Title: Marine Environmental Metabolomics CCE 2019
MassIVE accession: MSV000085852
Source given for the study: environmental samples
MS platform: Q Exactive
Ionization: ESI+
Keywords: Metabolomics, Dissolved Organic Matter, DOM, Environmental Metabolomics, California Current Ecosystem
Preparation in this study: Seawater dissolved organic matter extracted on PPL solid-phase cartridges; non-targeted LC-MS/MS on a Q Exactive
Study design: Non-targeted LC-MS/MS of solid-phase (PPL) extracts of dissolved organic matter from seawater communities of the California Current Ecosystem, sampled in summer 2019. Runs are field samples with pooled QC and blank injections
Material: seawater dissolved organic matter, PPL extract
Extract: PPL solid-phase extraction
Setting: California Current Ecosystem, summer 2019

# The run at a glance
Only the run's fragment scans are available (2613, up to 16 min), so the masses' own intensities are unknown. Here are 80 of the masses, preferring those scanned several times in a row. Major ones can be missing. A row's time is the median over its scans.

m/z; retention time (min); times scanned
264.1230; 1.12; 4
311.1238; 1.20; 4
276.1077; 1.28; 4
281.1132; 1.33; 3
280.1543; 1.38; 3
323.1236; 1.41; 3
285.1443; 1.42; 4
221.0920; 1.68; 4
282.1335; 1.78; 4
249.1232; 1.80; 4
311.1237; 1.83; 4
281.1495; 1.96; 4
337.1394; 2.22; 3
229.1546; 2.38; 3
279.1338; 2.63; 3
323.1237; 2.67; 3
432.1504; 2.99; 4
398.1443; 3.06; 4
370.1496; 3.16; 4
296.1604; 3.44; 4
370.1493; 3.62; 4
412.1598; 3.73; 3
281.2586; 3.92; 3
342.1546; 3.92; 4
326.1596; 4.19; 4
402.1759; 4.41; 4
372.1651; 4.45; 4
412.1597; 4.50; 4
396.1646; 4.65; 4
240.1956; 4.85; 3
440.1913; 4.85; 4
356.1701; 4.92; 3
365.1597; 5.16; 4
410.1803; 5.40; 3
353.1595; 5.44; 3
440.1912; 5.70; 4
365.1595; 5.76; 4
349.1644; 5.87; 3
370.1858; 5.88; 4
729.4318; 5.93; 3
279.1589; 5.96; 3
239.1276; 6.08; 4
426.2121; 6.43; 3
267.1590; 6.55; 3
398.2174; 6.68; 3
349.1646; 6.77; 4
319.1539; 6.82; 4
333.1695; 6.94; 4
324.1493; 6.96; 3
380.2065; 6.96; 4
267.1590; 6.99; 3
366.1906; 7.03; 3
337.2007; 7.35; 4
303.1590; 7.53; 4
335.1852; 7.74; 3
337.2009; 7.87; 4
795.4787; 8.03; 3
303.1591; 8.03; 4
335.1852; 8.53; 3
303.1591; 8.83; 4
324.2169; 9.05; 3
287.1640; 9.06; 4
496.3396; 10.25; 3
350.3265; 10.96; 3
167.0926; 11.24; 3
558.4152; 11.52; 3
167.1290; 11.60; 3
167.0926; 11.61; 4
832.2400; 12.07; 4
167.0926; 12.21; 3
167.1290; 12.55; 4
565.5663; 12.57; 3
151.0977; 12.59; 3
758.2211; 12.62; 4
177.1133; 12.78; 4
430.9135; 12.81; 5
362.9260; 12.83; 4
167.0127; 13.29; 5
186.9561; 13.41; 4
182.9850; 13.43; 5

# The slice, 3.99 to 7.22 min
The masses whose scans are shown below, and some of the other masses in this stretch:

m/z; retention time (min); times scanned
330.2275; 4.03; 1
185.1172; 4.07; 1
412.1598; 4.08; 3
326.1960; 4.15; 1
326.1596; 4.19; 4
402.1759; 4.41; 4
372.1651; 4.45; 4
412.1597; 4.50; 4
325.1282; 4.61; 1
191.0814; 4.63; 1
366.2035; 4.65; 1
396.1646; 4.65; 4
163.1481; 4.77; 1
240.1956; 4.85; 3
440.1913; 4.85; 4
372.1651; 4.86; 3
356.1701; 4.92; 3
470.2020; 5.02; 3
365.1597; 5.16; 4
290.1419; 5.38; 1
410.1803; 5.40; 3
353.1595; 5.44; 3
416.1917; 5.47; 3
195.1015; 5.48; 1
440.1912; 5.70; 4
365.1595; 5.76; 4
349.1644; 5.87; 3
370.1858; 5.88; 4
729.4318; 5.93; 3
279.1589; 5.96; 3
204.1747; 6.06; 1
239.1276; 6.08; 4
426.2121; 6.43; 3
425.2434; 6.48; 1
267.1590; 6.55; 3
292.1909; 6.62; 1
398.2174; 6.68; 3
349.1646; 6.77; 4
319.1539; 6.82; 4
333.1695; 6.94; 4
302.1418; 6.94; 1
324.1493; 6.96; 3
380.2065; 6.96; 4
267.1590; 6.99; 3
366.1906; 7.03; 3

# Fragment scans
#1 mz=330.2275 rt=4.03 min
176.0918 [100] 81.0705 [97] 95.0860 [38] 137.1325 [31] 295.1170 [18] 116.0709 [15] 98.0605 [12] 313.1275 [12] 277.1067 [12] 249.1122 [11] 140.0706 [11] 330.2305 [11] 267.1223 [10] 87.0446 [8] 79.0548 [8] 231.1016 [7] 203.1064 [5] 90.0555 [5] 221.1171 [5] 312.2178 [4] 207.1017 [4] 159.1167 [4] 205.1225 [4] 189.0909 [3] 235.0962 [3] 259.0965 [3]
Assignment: Ion C17H32NO5+, likely [M+H]+ of C17H31NO5; structure open.
Candidates for C17H31NO5 [M+H]+, with the chance of each: CC(C)=CCCC(C)=CCNC1CC(O)(CO)C(O)C(O)C1O, p=0.10 | not listed, p=0.90
Fragment ions: 79.0548: C6H7+ | 81.0705: C6H9+ | 87.0446: C4H7O2+ | 90.0555: C3H8NO2+ | 95.0860: C7H11+ | 98.0605: C5H8NO+ | 116.0709: C5H10NO2+ | 137.1325: C10H17+ | 140.0706: C7H10NO2+ | 176.0918: C7H14NO4+ | 312.2178: C17H30NO4+ (loss of H2O) | 330.2305: C17H32NO5+ (precursor)

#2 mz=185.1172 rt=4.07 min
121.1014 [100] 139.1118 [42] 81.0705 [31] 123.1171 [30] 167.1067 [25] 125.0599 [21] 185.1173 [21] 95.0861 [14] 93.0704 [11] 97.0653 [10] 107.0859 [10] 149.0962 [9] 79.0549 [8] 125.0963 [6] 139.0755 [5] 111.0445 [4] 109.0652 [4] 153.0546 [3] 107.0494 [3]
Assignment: Composition C10H17O3+; not identified further.
Fragment ions: 79.0549: C6H7+ | 81.0705: C6H9+ | 93.0704: C7H9+ (loss of C3H8O3) | 95.0861: C7H11+ (loss of C3H6O3) | 97.0653: C6H9O+ (loss of C4H8O2) | 107.0859: C8H11+ (loss of C2H6O3) | 123.1171: C9H15+ (loss of CH2O3) | 125.0599: C7H9O2+ (loss of C3H8O) | 125.0963: C8H13O+ (loss of C2H4O2) | 139.0755: C8H11O2+ (loss of C2H6O) | 139.1118: C9H15O+ (loss of CH2O2) | 149.0962: C10H13O+ (loss of 2 H2O) | 167.1067: C10H15O2+ (loss of H2O) | 185.1173: C10H17O3+ (precursor)

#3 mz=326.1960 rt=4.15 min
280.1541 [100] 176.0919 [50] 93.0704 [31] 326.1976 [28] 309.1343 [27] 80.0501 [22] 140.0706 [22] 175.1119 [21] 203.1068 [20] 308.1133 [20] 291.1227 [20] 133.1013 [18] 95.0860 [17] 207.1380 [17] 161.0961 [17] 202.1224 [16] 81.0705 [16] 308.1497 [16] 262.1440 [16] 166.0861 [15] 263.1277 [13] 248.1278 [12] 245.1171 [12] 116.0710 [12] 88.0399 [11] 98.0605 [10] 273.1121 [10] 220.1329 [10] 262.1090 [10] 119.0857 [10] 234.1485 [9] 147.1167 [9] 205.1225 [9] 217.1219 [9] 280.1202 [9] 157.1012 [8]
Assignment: Ion formula probably C17H28NO5+.
Fragment ions: 80.0501: C5H6N+ | 81.0705: C6H9+ | 88.0399: C3H6NO2+ | 93.0704: C7H9+ | 95.0860: C7H11+ | 98.0605: C5H8NO+ | 116.0710: C5H10NO2+ | 119.0857: C9H11+ | 140.0706: C7H10NO2+ | 147.1167: C11H15+ | 161.0961: C11H13O+ | 166.0861: C9H12NO2+ | 175.1119: C12H15O+ | 176.0919: C7H14NO4+ | 205.1225: C13H17O2+ | 207.1380: C13H19O2+ | 220.1329: C13H18NO2+ | 245.1171: C15H17O3+ | 248.1278: C14H18NO3+ | 262.1440: C15H20NO3+ | 263.1277: C15H19O4+ | 280.1541: C15H22NO4+ (loss of C2H6O) | 326.1976: C17H28NO5+ (precursor)

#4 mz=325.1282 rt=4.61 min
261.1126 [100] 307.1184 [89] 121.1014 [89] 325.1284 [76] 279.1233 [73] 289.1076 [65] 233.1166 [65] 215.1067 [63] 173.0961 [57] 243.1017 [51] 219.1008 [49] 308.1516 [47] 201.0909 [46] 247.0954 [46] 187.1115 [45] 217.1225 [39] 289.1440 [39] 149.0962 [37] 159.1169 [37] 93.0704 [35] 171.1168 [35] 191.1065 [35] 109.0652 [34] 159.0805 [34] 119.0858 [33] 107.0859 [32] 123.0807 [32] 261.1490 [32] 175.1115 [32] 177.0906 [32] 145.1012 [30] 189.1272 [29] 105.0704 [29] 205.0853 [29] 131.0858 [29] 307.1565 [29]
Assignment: Composition C16H21O7+; not identified further.
Fragment ions: 93.0704: C7H9+ | 105.0704: C8H9+ | 107.0859: C8H11+ | 109.0652: C7H9O+ | 119.0858: C9H11+ | 123.0807: C8H11O+ | 131.0858: C10H11+ | 149.0962: C10H13O+ | 159.0805: C11H11O+ | 159.1169: C12H15+ | 171.1168: C13H15+ | 173.0961: C12H13O+ | 175.1115: C12H15O+ | 177.0906: C11H13O2+ | 187.1115: C13H15O+ | 189.1272: C13H17O+ | 191.1065: C12H15O2+ | 201.0909: C13H13O2+ | 215.1067: C14H15O2+ | 217.1225: C14H17O2+ | 243.1017: C15H15O3+ | 261.1126: C15H17O4+ (loss of CH2O2 + H2O) | 279.1233: C15H19O5+ (loss of CH2O2) | 289.1076: C16H17O5+ (loss of 2 H2O) | 307.1184: C16H19O6+ (loss of H2O) | 325.1284: C16H21O7+ (precursor)

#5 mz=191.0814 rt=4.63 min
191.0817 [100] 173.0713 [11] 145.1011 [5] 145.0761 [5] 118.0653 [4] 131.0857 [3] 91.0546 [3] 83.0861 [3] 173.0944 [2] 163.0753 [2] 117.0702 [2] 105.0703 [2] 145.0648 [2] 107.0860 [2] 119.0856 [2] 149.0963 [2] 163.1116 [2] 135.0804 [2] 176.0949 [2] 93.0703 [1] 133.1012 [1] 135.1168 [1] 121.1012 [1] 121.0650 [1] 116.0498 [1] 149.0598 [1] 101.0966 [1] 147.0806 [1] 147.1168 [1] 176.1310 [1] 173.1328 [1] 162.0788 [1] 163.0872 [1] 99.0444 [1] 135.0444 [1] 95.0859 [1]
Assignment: Ion C10H11N2O2+, likely [M+H]+ of C10H10N2O2; structure open.
Fragment ions: 91.0546: C7H7+ | 93.0703: C7H9+ (loss of C3H2N2O2) | 95.0859: C7H11+ (loss of C3N2O2) | 99.0444: C5H7O2+ (loss of C5H4N2) | 105.0703: C8H9+ (loss of C2H2N2O2) | 107.0860: C8H11+ (loss of C2N2O2) | 116.0498: C8H6N+ (loss of C2H5NO2) | 117.0702: C9H9+ (loss of CH2N2O2) | 118.0653: C8H8N+ (loss of C2H3NO2) | 119.0856: C9H11+ (loss of CN2O2) | 121.0650: C8H9O+ (loss of C2H2N2O) | 135.0444: C8H7O2+ (loss of C2H4N2) | 135.0804: C9H11O+ (loss of CN2O) | 145.0761: C9H9N2+ (loss of CH2O2) | 149.0598: C9H9O2+ (loss of CH2N2) | 163.0872: C9H11N2O+ (loss of CO) | 173.0713: C10H9N2O+ (loss of H2O) | 191.0817: C10H11N2O2+ (precursor)

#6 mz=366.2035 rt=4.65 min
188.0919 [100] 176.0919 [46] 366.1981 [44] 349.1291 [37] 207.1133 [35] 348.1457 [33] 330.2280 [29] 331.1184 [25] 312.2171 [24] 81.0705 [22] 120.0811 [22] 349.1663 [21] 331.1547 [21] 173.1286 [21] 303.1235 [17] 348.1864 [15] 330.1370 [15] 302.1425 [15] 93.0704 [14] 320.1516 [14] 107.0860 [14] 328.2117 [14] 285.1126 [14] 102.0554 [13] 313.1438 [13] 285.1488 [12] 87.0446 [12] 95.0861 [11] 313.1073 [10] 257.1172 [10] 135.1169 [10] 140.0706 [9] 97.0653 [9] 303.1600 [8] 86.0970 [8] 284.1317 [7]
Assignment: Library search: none. Formula: undetermined. Losses from the precursor: HCl to 330.2280. Low-mass fragments fit 173.1286 C8H17N2O2+, 140.0706 C7H10NO2+, 135.1169 C10H15+, 120.0811 C8H10N+, 107.0860 C8H11+, 102.0554 C4H8NO2+, 97.0653 C6H9O+, 95.0861 C7H11+, 93.0704 C7H9+, 87.0446 C4H7O2+, 86.0970 C5H12N+, 81.0705 C6H9+.

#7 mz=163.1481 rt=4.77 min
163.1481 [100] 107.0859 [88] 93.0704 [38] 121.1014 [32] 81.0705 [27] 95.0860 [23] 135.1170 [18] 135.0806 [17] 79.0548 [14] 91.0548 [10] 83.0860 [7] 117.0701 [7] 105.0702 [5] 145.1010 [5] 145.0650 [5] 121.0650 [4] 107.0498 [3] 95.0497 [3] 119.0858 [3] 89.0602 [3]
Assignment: Composition C12H19+; not identified further.
Fragment ions: 79.0548: C6H7+ (loss of C6H12) | 81.0705: C6H9+ (loss of C6H10) | 83.0860: C6H11+ (loss of C6H8) | 91.0548: C7H7+ (loss of C5H12) | 93.0704: C7H9+ (loss of C5H10) | 95.0860: C7H11+ (loss of C5H8) | 105.0702: C8H9+ (loss of C4H10) | 107.0859: C8H11+ (loss of C4H8) | 135.1170: C10H15+ (loss of C2H4) | 163.1481: C12H19+ (precursor)

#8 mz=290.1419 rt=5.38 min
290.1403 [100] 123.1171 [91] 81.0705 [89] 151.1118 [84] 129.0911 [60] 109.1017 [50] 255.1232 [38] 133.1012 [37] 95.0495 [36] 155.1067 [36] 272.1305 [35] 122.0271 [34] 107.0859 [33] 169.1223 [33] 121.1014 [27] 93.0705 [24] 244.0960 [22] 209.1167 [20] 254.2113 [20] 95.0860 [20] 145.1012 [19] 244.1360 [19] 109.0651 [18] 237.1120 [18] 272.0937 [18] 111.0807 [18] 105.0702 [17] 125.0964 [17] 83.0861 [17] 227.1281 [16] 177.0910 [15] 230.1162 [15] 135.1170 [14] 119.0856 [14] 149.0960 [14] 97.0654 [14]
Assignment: Ion C13H24NO4S+, likely [M+H]+ of C13H23NO4S; structure open.
Fragment ions: 81.0705: C6H9+ | 83.0861: C6H11+ | 93.0705: C7H9+ | 95.0495: C6H7O+ | 95.0860: C7H11+ | 97.0654: C6H9O+ | 105.0702: C8H9+ | 107.0859: C8H11+ | 109.0651: C7H9O+ | 109.1017: C8H13+ | 111.0807: C7H11O+ | 119.0856: C9H11+ | 122.0271: C3H8NO2S+ | 123.1171: C9H15+ | 125.0964: C8H13O+ | 129.0911: C7H13O2+ | 135.1170: C10H15+ | 149.0960: C10H13O+ | 151.1118: C10H15O+ | 155.1067: C9H15O2+ | 169.1223: C10H17O2+ | 177.0910: C11H13O2+ | 227.1281: C12H19O4+ (loss of CH5NS) | 290.1403: C13H24NO4S+ (precursor)

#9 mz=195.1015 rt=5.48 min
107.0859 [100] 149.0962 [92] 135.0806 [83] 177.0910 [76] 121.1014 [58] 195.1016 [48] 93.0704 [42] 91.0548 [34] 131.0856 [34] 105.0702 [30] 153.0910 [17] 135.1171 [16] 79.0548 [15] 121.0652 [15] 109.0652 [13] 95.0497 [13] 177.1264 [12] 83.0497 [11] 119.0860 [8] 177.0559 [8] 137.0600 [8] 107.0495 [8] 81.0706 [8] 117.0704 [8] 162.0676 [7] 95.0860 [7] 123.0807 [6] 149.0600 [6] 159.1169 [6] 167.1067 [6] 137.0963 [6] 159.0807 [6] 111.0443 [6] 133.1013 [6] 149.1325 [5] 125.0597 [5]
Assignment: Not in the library, but it fragments like Terrecyclic Acid (C=C1C(=O)CC2C3CCC(C(=O)O)C12CC3(C)C) offset by -54.0470 = -C4H6. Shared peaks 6, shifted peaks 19. Likely C11H14O3, observed as [M+H]+. The scaffold is a hypothesis.
Fragment ions: 79.0548: C6H7+ | 81.0706: C6H9+ | 91.0548: C7H7+ | 93.0704: C7H9+ | 95.0860: C7H11+ | 105.0702: C8H9+ (loss of C3H6O3) | 107.0495: C7H7O+ (loss of C4H8O2) | 107.0859: C8H11+ (loss of C3H4O3) | 109.0652: C7H9O+ (loss of C4H6O2) | 111.0443: C6H7O2+ (loss of C5H8O) | 117.0704: C9H9+ (loss of C2H6O3) | 119.0860: C9H11+ (loss of C2H4O3) | 121.0652: C8H9O+ (loss of C3H6O2) | 123.0807: C8H11O+ (loss of C3H4O2) | 131.0856: C10H11+ (loss of CH2O2 + H2O) | 135.0806: C9H11O+ (loss of C2H4O2) | 149.0962: C10H13O+ (loss of CH2O2) | 153.0910: C9H13O2+ (loss of C2H2O) | 159.0807: C11H11O+ (loss of 2 H2O) | 167.1067: C10H15O2+ (loss of CO) | 177.0910: C11H13O2+ (loss of H2O) | 195.1016: C11H15O3+ (precursor)

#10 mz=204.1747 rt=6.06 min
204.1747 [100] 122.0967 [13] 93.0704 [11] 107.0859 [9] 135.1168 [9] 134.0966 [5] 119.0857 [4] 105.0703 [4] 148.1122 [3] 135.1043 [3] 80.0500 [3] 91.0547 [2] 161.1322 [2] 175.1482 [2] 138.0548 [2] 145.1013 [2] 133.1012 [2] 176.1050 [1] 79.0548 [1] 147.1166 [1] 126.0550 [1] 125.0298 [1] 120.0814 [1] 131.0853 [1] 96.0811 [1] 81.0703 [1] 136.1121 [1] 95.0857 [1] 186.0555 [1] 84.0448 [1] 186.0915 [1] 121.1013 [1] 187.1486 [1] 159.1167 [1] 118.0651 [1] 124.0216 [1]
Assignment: Composition C14H22N+; not identified further.
Fragment ions: 79.0548: C6H7+ | 80.0500: C5H6N+ | 81.0703: C6H9+ | 91.0547: C7H7+ | 93.0704: C7H9+ | 95.0857: C7H11+ | 96.0811: C6H10N+ | 105.0703: C8H9+ (loss of C6H13N) | 107.0859: C8H11+ (loss of C6H11N) | 118.0651: C8H8N+ (loss of C6H14) | 119.0857: C9H11+ (loss of C5H11N) | 120.0814: C8H10N+ (loss of C6H12) | 122.0967: C8H12N+ (loss of C6H10) | 131.0853: C10H11+ (loss of C4H11N) | 134.0966: C9H12N+ (loss of C5H10) | 135.1043: C9H13N+• | 135.1168: C10H15+ (loss of C4H7N) | 136.1121: C9H14N+ (loss of C5H8) | 147.1166: C11H15+ (loss of C3H7N) | 148.1122: C10H14N+ (loss of C4H8) | 159.1167: C12H15+ (loss of C2H7N) | 161.1322: C12H17+ (loss of C2H5N) | 175.1482: C13H19+ (loss of CH3N) | 187.1486: C14H19+ (loss of NH3) | 204.1747: C14H22N+ (precursor)

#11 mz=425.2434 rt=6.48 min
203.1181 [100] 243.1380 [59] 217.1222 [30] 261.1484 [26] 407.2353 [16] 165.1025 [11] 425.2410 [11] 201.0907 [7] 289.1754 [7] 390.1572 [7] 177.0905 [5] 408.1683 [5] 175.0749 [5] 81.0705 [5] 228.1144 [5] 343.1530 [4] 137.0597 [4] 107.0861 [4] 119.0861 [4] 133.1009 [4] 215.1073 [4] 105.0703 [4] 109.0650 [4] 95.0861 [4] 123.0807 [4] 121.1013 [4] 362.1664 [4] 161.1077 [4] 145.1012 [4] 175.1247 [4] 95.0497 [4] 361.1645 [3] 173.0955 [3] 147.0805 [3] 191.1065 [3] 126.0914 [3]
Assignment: Composition C25H33N2O4+; not identified further.
Fragment ions: 81.0705: C6H9+ | 107.0861: C8H11+ | 119.0861: C9H11+ | 137.0597: C8H9O2+ | 165.1025: C9H13N2O+ | 175.0749: C11H11O2+ | 177.0905: C11H13O2+ | 201.0907: C13H13O2+ | 203.1181: C12H15N2O+ | 215.1073: C14H15O2+ | 217.1222: C14H17O2+ | 243.1380: C16H19O2+ | 261.1484: C16H21O3+ | 425.2410: C25H33N2O4+ (precursor)

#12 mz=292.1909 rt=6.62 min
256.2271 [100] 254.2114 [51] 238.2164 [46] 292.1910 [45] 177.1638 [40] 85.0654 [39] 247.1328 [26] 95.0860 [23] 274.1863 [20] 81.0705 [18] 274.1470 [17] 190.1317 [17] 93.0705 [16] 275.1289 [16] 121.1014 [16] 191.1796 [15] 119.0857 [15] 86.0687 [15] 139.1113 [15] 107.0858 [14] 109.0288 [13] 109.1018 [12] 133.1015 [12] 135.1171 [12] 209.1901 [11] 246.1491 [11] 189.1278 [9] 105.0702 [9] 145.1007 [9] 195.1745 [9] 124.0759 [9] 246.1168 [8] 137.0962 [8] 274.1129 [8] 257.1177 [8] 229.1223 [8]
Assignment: Ion formula probably C17H26NO3+.
Fragment ions: 81.0705: C6H9+ | 85.0654: C5H9O+ | 93.0705: C7H9+ | 95.0860: C7H11+ | 105.0702: C8H9+ | 107.0858: C8H11+ | 109.0288: C6H5O2+ | 109.1018: C8H13+ | 119.0857: C9H11+ | 124.0759: C7H10NO+ | 135.1171: C10H15+ | 137.0962: C9H13O+ | 139.1113: C9H15O+ | 177.1638: C13H21+ | 189.1278: C13H17O+ | 191.1796: C14H23+ | 195.1745: C13H23O+ (loss of C4H3NO2) | 209.1901: C14H25O+ (loss of C3HNO2) | 229.1223: C15H17O2+ | 246.1491: C15H20NO2+ (loss of C2H6O) | 247.1328: C15H19O3+ (loss of C2H7N) | 292.1910: C17H26NO3+ (precursor)

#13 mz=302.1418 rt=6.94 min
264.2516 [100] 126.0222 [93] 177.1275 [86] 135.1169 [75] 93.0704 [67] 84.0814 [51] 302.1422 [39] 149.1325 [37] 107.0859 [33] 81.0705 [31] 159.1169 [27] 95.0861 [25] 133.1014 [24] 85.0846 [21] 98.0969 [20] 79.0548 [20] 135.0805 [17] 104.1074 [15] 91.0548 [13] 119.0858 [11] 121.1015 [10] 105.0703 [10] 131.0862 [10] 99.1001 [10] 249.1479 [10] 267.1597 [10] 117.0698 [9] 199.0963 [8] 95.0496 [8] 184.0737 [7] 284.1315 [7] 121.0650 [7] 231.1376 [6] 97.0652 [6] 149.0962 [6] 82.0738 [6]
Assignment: Composition C14H24NO4S+; not identified further.
Fragment ions: 79.0548: C6H7+ | 81.0705: C6H9+ | 84.0814: C5H10N+ | 91.0548: C7H7+ | 93.0704: C7H9+ | 95.0496: C6H7O+ | 95.0861: C7H11+ | 97.0652: C6H9O+ | 98.0969: C6H12N+ | 104.1074: C5H14NO+ | 105.0703: C8H9+ | 107.0859: C8H11+ | 117.0698: C9H9+ | 119.0858: C9H11+ | 121.0650: C8H9O+ | 126.0222: C2H8NO3S+ | 131.0862: C10H11+ | 135.0805: C9H11O+ | 135.1169: C10H15+ | 149.0962: C10H13O+ | 149.1325: C11H17+ | 159.1169: C12H15+ | 177.1275: C12H17O+ | 199.0963: C10H15O4+ | 284.1315: C14H22NO3S+ (loss of H2O) | 302.1422: C14H24NO4S+ (precursor)

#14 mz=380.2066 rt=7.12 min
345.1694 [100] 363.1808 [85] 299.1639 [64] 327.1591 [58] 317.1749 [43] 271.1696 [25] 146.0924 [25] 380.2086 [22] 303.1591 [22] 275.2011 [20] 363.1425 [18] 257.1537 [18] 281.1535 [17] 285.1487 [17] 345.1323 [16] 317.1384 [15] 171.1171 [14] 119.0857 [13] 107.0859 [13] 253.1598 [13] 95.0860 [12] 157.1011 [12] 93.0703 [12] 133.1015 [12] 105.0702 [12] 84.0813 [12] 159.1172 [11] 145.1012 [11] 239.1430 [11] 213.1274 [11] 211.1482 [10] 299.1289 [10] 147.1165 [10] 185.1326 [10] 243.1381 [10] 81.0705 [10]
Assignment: Ion C20H30NO6+, likely [M+NH4]+ of C20H26O6; structure open.
Fragment ions: 81.0705: C6H9+ | 93.0703: C7H9+ | 95.0860: C7H11+ | 105.0702: C8H9+ | 107.0859: C8H11+ | 119.0857: C9H11+ | 147.1165: C11H15+ | 159.1172: C12H15+ | 171.1171: C13H15+ | 185.1326: C14H17+ | 211.1482: C16H19+ | 213.1274: C15H17O+ | 239.1430: C17H19O+ | 243.1381: C16H19O2+ | 253.1598: C18H21O+ | 257.1537: C17H21O2+ | 271.1696: C18H23O2+ | 275.2011: C18H27O2+ | 281.1535: C19H21O2+ | 285.1487: C18H21O3+ | 299.1289: C18H19O4+ | 303.1591: C18H23O4+ (loss of C2H7NO2) | 317.1384: C18H21O5+ | 317.1749: C19H25O4+ (loss of CH5NO2) | 327.1591: C20H23O4+ (loss of 2 H2O + NH3) | 363.1808: C20H27O6+ (loss of NH3) | 380.2086: C20H30NO6+ (precursor)

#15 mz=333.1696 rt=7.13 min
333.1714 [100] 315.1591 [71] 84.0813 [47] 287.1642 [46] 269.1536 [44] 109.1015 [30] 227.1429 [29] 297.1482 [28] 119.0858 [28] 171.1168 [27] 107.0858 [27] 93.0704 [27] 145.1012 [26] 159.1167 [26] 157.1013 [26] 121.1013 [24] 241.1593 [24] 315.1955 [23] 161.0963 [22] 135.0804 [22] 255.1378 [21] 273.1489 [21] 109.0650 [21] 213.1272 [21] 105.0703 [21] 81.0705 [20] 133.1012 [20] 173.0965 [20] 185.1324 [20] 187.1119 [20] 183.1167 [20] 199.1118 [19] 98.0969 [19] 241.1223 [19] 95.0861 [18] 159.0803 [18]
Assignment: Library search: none. Formula: undetermined. Losses from the precursor: H2O to 315.1591, 2 H2O to 297.1482, CH2O2 to 287.1642, CH2O2 + H2O to 269.1536. Low-mass fragments fit 171.1168 C13H15+, 135.0804 C9H11O+, 119.0858 C9H11+, 109.1015 C8H13+, 109.0650 C7H9O+, 107.0858 C8H11+, 105.0703 C8H9+, 98.0969 C6H12N+, 95.0861 C7H11+, 93.0704 C7H9+, 84.0813 C5H10N+, 81.0705 C6H9+.

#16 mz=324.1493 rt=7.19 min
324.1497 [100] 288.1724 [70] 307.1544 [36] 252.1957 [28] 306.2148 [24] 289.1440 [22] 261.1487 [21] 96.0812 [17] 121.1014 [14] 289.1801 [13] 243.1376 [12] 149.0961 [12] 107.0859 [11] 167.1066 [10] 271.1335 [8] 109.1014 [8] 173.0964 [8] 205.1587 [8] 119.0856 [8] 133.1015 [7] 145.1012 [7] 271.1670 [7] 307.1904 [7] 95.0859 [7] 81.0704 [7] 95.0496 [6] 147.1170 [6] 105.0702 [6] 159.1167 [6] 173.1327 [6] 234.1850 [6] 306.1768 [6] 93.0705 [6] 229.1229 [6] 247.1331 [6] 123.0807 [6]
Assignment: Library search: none. Formula: undetermined. Low-mass fragments fit 173.1327 C13H17+, 149.0961 C10H13O+, 147.1170 C11H15+, 123.0807 C8H11O+, 119.0856 C9H11+, 109.1014 C8H13+, 107.0859 C8H11+, 105.0702 C8H9+, 96.0812 C6H10N+, 95.0859 C7H11+, 95.0496 C6H7O+, 93.0705 C7H9+, 81.0704 C6H9+.

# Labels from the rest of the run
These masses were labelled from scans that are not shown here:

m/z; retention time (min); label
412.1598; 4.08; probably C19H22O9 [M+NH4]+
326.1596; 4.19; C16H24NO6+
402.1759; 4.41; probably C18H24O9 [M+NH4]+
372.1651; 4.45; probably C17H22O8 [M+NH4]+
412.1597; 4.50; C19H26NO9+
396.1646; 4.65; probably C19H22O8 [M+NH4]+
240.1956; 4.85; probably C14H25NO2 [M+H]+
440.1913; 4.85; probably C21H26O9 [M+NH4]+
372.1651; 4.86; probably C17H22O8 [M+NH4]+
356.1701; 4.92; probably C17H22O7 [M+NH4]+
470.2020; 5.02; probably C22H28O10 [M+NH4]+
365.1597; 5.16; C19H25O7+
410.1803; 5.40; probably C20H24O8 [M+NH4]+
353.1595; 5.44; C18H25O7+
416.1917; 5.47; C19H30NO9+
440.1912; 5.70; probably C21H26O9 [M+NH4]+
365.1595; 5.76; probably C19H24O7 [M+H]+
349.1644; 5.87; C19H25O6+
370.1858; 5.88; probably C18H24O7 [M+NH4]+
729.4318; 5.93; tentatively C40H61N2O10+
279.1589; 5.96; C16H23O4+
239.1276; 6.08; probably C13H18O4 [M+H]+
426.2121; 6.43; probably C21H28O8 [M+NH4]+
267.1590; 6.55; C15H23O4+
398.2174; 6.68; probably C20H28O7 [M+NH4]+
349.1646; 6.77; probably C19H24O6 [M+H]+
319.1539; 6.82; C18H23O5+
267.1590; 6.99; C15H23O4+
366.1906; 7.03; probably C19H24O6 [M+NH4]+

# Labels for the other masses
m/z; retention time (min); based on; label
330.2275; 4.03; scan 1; probably C17H31NO5 [M+H]+
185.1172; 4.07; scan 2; C10H17O3+
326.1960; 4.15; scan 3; tentatively C17H28NO5+
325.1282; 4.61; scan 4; C16H21O7+
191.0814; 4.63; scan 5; probably C10H10N2O2 [M+H]+
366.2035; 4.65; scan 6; unknown
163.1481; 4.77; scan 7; C12H19+
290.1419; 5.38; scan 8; probably C13H23NO4S [M+H]+
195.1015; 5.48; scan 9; probably C11H14O3 [M+H]+
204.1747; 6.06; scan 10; C14H22N+
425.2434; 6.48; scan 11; C25H33N2O4+
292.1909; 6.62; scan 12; tentatively C17H26NO3+
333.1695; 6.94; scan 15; unknown
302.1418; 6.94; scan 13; C14H24NO4S+
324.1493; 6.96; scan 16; unknown
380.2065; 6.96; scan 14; probably C20H26O6 [M+NH4]+